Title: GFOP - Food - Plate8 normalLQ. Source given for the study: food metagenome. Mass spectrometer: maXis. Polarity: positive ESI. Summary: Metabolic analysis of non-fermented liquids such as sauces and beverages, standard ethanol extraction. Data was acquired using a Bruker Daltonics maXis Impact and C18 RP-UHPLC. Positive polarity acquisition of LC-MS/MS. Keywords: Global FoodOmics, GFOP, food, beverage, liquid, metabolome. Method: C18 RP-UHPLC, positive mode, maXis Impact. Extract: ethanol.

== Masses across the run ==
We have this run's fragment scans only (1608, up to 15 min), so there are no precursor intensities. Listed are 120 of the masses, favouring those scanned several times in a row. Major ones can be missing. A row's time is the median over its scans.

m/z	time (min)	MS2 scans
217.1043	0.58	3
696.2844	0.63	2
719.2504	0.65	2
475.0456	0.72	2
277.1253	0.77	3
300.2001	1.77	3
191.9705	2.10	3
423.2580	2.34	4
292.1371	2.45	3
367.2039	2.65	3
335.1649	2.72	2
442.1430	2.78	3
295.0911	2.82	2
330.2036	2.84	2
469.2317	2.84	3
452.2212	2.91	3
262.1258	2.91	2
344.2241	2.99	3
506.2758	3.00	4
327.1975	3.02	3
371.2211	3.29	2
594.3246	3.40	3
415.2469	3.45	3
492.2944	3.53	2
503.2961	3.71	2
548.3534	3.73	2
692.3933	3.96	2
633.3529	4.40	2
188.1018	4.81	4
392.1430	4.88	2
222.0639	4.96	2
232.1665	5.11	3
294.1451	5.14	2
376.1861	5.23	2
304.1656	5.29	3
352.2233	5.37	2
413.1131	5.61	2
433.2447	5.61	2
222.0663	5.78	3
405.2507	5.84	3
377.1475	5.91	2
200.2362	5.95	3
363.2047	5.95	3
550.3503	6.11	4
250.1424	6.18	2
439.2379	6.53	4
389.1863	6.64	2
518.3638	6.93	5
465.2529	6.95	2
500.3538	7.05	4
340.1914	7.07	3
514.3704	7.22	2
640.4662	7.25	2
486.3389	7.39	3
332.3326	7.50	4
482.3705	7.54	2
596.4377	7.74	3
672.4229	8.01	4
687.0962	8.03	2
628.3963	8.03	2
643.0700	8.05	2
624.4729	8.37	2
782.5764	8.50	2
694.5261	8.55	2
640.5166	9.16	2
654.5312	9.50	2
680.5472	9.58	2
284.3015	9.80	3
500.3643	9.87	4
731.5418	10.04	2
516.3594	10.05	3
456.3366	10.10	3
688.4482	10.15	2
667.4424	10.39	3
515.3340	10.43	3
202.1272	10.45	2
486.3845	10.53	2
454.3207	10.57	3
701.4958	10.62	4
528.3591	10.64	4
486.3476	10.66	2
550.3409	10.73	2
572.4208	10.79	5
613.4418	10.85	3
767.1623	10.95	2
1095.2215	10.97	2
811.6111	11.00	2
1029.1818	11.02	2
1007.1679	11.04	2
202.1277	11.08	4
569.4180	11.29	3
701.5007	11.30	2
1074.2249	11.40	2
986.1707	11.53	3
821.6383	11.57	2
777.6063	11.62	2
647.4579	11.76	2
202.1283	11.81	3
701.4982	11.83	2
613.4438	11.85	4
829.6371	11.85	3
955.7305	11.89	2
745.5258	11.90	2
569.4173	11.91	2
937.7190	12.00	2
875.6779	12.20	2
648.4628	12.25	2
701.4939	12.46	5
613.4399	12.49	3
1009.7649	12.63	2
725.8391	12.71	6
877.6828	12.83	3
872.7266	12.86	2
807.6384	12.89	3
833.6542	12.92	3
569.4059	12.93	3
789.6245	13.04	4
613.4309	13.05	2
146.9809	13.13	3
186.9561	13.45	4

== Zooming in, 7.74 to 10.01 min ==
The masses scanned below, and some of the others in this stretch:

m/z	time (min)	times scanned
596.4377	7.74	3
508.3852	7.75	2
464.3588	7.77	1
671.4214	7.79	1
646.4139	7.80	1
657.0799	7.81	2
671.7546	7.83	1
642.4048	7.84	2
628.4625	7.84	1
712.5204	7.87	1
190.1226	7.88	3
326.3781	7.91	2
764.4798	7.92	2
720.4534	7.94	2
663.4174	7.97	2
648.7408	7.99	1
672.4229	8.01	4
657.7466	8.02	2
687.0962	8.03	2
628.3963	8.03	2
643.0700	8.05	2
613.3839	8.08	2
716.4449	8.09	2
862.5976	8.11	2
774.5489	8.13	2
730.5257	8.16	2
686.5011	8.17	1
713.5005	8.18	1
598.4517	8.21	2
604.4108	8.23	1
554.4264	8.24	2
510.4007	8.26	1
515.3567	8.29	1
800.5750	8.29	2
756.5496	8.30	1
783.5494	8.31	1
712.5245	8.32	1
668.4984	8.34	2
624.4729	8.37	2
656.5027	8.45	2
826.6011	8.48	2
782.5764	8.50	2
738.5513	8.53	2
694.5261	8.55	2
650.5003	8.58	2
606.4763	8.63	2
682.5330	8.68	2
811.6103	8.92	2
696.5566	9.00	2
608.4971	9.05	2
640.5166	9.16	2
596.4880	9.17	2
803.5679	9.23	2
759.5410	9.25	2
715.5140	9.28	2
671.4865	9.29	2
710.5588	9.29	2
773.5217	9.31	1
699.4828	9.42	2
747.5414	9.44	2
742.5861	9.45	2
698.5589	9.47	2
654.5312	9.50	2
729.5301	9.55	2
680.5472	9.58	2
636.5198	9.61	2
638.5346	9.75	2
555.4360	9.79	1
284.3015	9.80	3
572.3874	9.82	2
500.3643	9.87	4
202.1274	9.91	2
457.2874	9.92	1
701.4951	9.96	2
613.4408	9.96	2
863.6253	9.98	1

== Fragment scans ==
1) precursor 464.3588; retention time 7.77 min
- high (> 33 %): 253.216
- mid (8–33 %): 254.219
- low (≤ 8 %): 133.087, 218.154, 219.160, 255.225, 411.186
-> Candidate ion formulas, none certain: C24H50NO7+, score 0.64. The first would be C24H46O7 as [M+NH4]+. Assuming C24H50NO7+: fragment formulas: 253.216 C16H29O2+, 218.154 C14H20NO+. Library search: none.

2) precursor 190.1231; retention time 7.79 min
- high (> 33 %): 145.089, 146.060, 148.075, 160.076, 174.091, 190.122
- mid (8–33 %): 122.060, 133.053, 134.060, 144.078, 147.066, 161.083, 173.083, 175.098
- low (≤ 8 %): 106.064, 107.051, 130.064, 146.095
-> C12H16NO+; most likely C12H15NO as [M+H]+. No structure assigned. Confidence 0.86.
Peak assignments:
- 122.060 C7H8NO+ (C5H8 lost)
- 130.064 C9H8N+ (C3H8O lost)
- 133.053 C8H7NO+•
- 134.060 C8H8NO+ (C4H8 lost)
- 145.089 C10H11N+•
- 146.060 C9H8NO+ (C3H8 lost)
- 148.075 C9H10NO+ (C3H6 lost)
- 160.076 C10H10NO+ (C2H6 lost)
- 161.083 C10H11NO+•
- 174.091 C11H12NO+ (CH4 lost)
- 190.122 C12H16NO+ precursor
Ranked candidates for C12H15NO [M+H]+:
- 2,2,4-trimethyl-1H-quinolin-6-ol, CC1=CC(C)(C)Nc2ccc(O)cc21, p=0.17
- 2,2,4-trimethyl-1H-quinolin-7-ol, CC1=CC(C)(C)Nc2cc(O)ccc21, p=0.07
- something else, p=0.76

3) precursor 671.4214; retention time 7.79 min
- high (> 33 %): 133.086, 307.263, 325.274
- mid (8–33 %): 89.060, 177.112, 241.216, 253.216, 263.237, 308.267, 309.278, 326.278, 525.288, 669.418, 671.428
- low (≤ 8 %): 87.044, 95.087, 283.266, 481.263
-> Low-mass fragments fit 89.060 C4H9O2+, 87.044 C4H7O2+. Often a marker: 89.060 (polyethylene glycol unit); isomers are possible. Formula: undetermined. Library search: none.

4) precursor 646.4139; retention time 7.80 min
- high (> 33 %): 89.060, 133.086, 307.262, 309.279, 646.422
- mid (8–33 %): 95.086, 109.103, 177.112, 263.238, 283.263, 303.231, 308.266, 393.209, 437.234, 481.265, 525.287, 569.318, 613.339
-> Low-mass fragments fit 95.086 C7H11+, 89.060 C4H9O2+. Often a marker: 89.060 (polyethylene glycol unit); isomers are possible. Formula: undetermined. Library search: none.

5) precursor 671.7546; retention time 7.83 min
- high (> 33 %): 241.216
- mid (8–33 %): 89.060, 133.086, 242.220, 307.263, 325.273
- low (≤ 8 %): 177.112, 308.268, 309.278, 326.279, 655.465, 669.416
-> Low-mass fragments fit 133.086 C6H13O3+, 89.060 C4H9O2+. Formula: undetermined. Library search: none.

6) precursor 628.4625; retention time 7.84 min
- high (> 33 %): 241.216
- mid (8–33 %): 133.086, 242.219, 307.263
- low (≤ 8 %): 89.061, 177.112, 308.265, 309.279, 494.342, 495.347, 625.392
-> C31H66NO11+; most likely C31H62O11 as [M+NH4]+. No structure assigned. Confidence 0.94.
Peak assignments:
- 89.061 C4H9O2+
- 133.086 C6H13O3+
- 241.216 C15H29O2+
- 307.263 C20H35O2+

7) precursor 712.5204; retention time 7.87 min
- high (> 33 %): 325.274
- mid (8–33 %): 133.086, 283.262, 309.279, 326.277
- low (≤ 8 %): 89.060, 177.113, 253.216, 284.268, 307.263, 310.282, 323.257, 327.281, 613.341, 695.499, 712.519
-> C36H74NO12+; most likely C36H70O12 as [M+NH4]+. No structure assigned. Confidence 0.73.
Peak assignments:
- 89.060 C4H9O2+
- 133.086 C6H13O3+
- 177.113 C8H17O4+
- 283.262 C18H35O2+
- 307.263 C20H35O2+
- 309.279 C20H37O2+
- 325.274 C20H37O3+
- 712.519 C36H74NO12+ precursor

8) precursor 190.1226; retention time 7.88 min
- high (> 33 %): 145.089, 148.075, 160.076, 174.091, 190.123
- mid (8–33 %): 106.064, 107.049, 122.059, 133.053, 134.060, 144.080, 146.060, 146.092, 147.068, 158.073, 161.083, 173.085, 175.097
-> C12H16NO+; most likely C12H15NO as [M+H]+. No structure assigned. Confidence 0.86.
Peak assignments:
- 107.049 C7H7O+ (C5H9N lost)
- 133.053 C8H7NO+•
- 134.060 C8H8NO+ (C4H8 lost)
- 144.080 C10H10N+ (C2H6O lost)
- 145.089 C10H11N+•
- 146.060 C9H8NO+ (C3H8 lost)
- 147.068 C9H9NO+•
- 148.075 C9H10NO+ (C3H6 lost)
- 160.076 C10H10NO+ (C2H6 lost)
- 161.083 C10H11NO+•
- 174.091 C11H12NO+ (CH4 lost)
- 190.123 C12H16NO+ precursor
Ranked candidates for C12H15NO [M+H]+:
- 2,2,4-trimethyl-1H-quinolin-6-ol, CC1=CC(C)(C)Nc2ccc(O)cc21, p=0.17
- 2,2,4-trimethyl-1H-quinolin-7-ol, CC1=CC(C)(C)Nc2cc(O)ccc21, p=0.07
- something else, p=0.76

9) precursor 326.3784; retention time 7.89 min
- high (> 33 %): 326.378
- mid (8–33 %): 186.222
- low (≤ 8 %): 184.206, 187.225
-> Didecyl-dimethylammonium, CCCCCCCCCC[N+](C)(C)CCCCCCCCCC or a close isomer (C22H48N, [M]+). Confidence 0.96. Class: Organonitrogen compounds.
Peak assignments:
- 184.206 C12H26N+ (C10H22 lost)
- 186.222 C12H28N+ (C10H20 lost)
- 326.378 C22H48N+ precursor

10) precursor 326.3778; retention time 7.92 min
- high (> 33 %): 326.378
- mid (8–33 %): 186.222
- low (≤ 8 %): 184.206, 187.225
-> Didecyl-dimethylammonium, CCCCCCCCCC[N+](C)(C)CCCCCCCCCC or a close isomer (C22H48N, [M]+). Confidence 0.96. Class: Organonitrogen compounds.
Peak assignments:
- 184.206 C12H26N+ (C10H22 lost)
- 186.222 C12H28N+ (C10H20 lost)
- 326.378 C22H48N+ precursor

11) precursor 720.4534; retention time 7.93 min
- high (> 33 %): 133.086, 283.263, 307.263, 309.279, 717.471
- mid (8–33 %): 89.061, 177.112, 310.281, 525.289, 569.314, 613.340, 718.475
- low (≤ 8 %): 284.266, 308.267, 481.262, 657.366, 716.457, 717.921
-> Low-mass fragments fit 133.086 C6H13O3+, 89.061 C4H9O2+. Often a marker: 133.086 (polyethylene glycol unit), 89.061 (polyethylene glycol unit); isomers are possible. Formula: undetermined. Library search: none.

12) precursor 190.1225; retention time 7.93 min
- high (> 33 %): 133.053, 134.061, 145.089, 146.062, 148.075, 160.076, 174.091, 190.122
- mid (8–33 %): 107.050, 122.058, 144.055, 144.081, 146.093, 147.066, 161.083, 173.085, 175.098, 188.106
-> C12H16NO+; most likely C12H15NO as [M+H]+. No structure assigned. Confidence 0.86.
Peak assignments:
- 133.053 C8H7NO+•
- 134.061 C8H8NO+ (C4H8 lost)
- 144.081 C10H10N+ (C2H6O lost)
- 145.089 C10H11N+•
- 160.076 C10H10NO+ (C2H6 lost)
- 161.083 C10H11NO+•
- 174.091 C11H12NO+ (CH4 lost)
- 175.098 C11H13NO+•
- 190.122 C12H16NO+ precursor
Ranked candidates for C12H15NO [M+H]+:
- 2,2,4-trimethyl-1H-quinolin-6-ol, CC1=CC(C)(C)Nc2ccc(O)cc21, p=0.17
- 2,2,4-trimethyl-1H-quinolin-7-ol, CC1=CC(C)(C)Nc2cc(O)ccc21, p=0.07
- something else, p=0.76

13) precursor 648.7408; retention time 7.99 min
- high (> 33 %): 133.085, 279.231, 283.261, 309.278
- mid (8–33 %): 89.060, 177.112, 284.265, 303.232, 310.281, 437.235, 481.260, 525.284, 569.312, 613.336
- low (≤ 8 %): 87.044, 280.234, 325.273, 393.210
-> Low-mass fragments fit 89.060 C4H9O2+, 87.044 C4H7O2+. Often a marker: 89.060 (polyethylene glycol unit); isomers are possible. Formula: undetermined. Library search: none.

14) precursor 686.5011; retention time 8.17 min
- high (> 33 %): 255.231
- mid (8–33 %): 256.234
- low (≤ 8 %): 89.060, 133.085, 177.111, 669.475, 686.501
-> Tentatively CCCCCCCCCCCCCC(=O)OCCOCCOCCOCCOCCOCCOCCOCCOCCOCCO or a related isomer (C34H68O12, [M+NH4]+). Confidence 0.50. Class: Fatty Acyls.
Peak assignments:
- 133.085 C6H13O3+
- 255.231 C16H31O2+
- 686.501 C34H72NO12+ precursor

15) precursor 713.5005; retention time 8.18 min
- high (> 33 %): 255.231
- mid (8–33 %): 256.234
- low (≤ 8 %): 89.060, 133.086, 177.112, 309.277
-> [M+H]+ of C36H72O13; probably CCCCCCCCCCCCCC(=O)OCCOCCOCCOCCOCCOCCOCCOCCOCCOCCOCCO or a near isomer. Confidence 0.72.
Peak assignments:
- 133.086 C6H13O3+
- 255.231 C16H31O2+

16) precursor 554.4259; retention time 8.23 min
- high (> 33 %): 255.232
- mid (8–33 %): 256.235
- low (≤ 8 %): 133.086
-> [M+NH4]+ of C28H56O9; probably CCCCCCCCCCCCCC(=O)OCCOCCOCCOCCOCCOCCOCCO or a near isomer. Confidence 0.74. Class: Fatty Acyls.
Peak assignments:
- 255.232 C16H31O2+

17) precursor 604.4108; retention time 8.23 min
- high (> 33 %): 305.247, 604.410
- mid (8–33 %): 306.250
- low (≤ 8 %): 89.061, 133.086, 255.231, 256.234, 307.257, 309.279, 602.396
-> Candidate ion formulas, none certain: C37H54N3O4+, score 0.11. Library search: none.

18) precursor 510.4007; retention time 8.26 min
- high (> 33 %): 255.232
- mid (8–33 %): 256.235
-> Tentatively CCCCCCCCCCCCCC(=O)OCCOCCOCCOCCOCCOCCO or a related isomer (C26H52O8, [M+NH4]+). Confidence 0.58. Class: Fatty Acyls.
Peak assignments:
- 255.232 C16H31O2+

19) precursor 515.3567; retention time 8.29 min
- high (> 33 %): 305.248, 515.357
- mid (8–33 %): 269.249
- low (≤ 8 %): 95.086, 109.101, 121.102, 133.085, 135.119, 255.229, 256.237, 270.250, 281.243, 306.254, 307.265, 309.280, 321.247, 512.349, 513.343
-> Appears at about the same time as scan 18, and together they fit one molecule, C26H52O8, as [M+NH4]+ there and [M+Na]+ here. The ion is then C26H52NaO8+.

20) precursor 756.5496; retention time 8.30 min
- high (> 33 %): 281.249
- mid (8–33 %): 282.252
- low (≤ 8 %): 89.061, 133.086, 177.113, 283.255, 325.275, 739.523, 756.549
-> C38H78NO13+; most likely C38H74O13 as [M+NH4]+. No structure assigned. Confidence 0.93.
Peak assignments:
- 133.086 C6H13O3+
- 281.249 C18H33O2+
- 756.549 C38H78NO13+ precursor
Ranked candidates for C38H74O13 [M+NH4]+:
- CCCCCCC=CCCCCCCCC(=O)OCCOCCOCCOCCOCCOCCOCCOCCOCCOCCOCCO (in silico), p=0.10
- CCCCCCC(O)CC=CCCCCCCCC(=O)OCCOCCOCCOCCOCCOCCOCCOCCOCCOCCO (in silico), p=0.03
- something else, p=0.87

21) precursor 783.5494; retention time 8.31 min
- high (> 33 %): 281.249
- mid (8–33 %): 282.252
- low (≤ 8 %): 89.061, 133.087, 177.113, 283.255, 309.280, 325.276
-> Tentative composition C40H79O14+. Another ion of the same compound would help confirm this. Confidence 0.69.
Peak assignments:
- 133.087 C6H13O3+
- 281.249 C18H33O2+

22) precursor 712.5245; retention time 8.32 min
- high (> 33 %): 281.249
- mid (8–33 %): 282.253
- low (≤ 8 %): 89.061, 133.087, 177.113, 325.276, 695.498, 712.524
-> C36H74NO12+; most likely C36H70O12 as [M+NH4]+. No structure assigned. Confidence 0.94. Class: Fatty Acyls.
Peak assignments:
- 133.087 C6H13O3+
- 281.249 C18H33O2+
- 712.524 C36H74NO12+ precursor
Ranked candidates for C36H70O12 [M+NH4]+:
- CCCCCCC(O)CC=CCCCCCCCC(=O)OCCOCCOCCOCCOCCOCCOCCOCCOCCO (in silico), p=0.07
- CCCCCCC=CCCCCCCCC(=O)OCCOCCOCCOCCOCCOCCOCCOCCOCCOCCO (in silico), p=0.03
- something else, p=0.90

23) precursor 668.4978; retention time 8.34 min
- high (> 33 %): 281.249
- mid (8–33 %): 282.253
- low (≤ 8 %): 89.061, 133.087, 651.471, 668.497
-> Candidate ion formulas, none certain: C40H66N3O5+, score 0.35. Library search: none.

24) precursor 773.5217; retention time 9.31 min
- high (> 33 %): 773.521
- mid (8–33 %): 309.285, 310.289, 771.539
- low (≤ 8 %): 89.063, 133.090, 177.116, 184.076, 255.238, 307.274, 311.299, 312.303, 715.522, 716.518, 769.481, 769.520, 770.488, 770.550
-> Tentative composition C40H77NaO10P+. What was isolated is the M+2 isotope of that ion.

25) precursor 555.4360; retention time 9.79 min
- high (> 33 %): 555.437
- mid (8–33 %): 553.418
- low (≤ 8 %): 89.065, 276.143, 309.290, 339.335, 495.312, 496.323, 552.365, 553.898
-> Candidate ion formulas, none certain: C31H59N2O6+, score 0.17. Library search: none.

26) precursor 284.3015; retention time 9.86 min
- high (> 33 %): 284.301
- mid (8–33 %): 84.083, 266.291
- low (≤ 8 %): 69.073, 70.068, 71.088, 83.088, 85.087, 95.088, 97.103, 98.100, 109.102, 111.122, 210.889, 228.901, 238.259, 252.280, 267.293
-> Mass differences fit H2O to 266.291. Formula: undetermined. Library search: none.

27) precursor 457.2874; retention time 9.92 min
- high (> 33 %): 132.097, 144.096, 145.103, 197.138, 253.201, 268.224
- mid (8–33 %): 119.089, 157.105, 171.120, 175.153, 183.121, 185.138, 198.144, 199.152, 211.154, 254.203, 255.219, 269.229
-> Formula: undetermined. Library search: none.

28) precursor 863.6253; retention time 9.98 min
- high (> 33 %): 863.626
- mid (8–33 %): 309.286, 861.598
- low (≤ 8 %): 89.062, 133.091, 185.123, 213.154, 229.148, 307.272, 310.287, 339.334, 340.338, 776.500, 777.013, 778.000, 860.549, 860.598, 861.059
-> Tentative composition C46H88NO13+. What was isolated is the M+1 isotope of that ion.

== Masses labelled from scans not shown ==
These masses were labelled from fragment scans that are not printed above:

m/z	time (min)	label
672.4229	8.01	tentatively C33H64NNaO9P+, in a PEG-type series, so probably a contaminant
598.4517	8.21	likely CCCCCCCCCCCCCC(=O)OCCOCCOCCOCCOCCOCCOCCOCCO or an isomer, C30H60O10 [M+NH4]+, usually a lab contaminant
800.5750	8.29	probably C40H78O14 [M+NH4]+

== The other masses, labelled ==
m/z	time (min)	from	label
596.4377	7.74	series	probably an ethoxylated polymer, one of a series with steps of C2H4O
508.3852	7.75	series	probably an ethoxylated polymer, one of a series with steps of C2H4O
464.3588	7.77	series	probably an ethoxylated polymer, one of a series with steps of C2H4O
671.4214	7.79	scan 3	unknown
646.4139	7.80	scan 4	unknown
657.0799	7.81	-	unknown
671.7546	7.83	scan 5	unknown
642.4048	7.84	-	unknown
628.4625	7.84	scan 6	probably C31H62O11 [M+NH4]+
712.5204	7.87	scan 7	probably C36H70O12 [M+NH4]+
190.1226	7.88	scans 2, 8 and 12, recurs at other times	probably C12H15NO [M+H]+ (perhaps background, or a peak's tail)
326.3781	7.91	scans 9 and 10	Didecyl-dimethylammonium or an isomer, C22H48N [M]+, usually a lab contaminant
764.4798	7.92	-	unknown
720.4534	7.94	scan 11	unknown
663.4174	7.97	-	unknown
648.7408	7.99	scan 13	unknown
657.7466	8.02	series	probably an ethoxylated polymer, one of a series with steps of C2H4O
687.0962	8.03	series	probably an ethoxylated polymer, one of a series with steps of C2H4O
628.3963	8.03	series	probably an ethoxylated polymer, one of a series with steps of C2H4O
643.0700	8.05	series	probably an ethoxylated polymer, one of a series with steps of C2H4O
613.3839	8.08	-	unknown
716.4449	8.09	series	probably an ethoxylated polymer, one of a series with steps of C2H4O
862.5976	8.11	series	probably an ethoxylated polymer, one of a series with steps of C2H4O
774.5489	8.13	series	probably an ethoxylated polymer, one of a series with steps of C2H4O
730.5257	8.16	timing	probably [M+NH4]+ of the molecule that gives 713.5005 (C36H72O13), usually a lab contaminant
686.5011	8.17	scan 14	tentatively CCCCCCCCCCCCCC(=O)OCCOCCOCCOCCOCCOCCOCCOCCOCCOCCO or an isomer, C34H68O12 [M+NH4]+, usually a lab contaminant
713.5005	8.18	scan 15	likely CCCCCCCCCCCCCC(=O)OCCOCCOCCOCCOCCOCCOCCOCCOCCOCCOCCO or an isomer, C36H72O13 [M+H]+, usually a lab contaminant
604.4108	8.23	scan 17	unknown
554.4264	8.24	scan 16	likely CCCCCCCCCCCCCC(=O)OCCOCCOCCOCCOCCOCCOCCO or an isomer, C28H56O9 [M+NH4]+, usually a lab contaminant
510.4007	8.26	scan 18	tentatively CCCCCCCCCCCCCC(=O)OCCOCCOCCOCCOCCOCCO or an isomer, C26H52O8 [M+NH4]+, usually a lab contaminant
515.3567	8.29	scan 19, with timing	probably [M+Na]+ of the molecule that gives 510.4007 (tentatively CCCCCCCCCCCCCC(=O)OCCOCCOCCOCCOCCOCCO or an isomer), usually a lab contaminant
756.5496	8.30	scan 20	probably C38H74O13 [M+NH4]+
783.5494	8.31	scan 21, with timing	probably [M+H]+ of the molecule that gives 800.5750 (C40H78O14)
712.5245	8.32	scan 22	probably C36H70O12 [M+NH4]+
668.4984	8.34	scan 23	unknown
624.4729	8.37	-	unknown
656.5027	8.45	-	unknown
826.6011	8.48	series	probably an ethoxylated polymer, one of a series with steps of C2H4O
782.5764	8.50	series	probably an ethoxylated polymer, one of a series with steps of C2H4O
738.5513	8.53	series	probably an ethoxylated polymer, one of a series with steps of C2H4O
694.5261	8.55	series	probably an ethoxylated polymer, one of a series with steps of C2H4O
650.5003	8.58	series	probably an ethoxylated polymer, one of a series with steps of C2H4O
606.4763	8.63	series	probably an ethoxylated polymer, one of a series with steps of C2H4O
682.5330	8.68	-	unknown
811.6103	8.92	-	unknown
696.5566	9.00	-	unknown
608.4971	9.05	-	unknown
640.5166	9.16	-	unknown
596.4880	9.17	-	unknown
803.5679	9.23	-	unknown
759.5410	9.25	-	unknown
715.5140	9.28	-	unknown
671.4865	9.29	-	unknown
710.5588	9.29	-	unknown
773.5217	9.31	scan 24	perhaps an isotope peak of C40H77NaO10P+
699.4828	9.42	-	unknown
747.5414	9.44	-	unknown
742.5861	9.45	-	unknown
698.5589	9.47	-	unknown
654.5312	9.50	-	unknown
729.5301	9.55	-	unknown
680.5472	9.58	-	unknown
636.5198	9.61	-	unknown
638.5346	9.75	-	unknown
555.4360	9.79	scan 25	unknown
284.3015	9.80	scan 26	unknown
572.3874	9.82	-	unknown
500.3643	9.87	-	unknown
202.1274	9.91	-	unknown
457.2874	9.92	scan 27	unknown
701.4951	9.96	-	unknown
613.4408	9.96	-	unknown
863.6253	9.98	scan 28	perhaps an isotope peak of C46H88NO13+

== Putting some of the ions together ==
- At 8.18 min, 2 masses probably come from one molecule, likely CCCCCCCCCCCCCC(=O)OCCOCCOCCOCCOCCOCCOCCOCCOCCOCCOCCO or an isomer (C36H72O13), usually a lab contaminant: 713.5005 [M+H]+ and 730.5257 [M+NH4]+.
- At 8.26 min, 2 masses probably come from one molecule, tentatively CCCCCCCCCCCCCC(=O)OCCOCCOCCOCCOCCOCCO or an isomer (C26H52O8), usually a lab contaminant: 510.4007 [M+NH4]+ and 515.3567 [M+Na]+.
- At 8.29 min, 2 masses probably come from one molecule, C40H78O14: 800.5750 [M+NH4]+ and 783.5494 [M+H]+.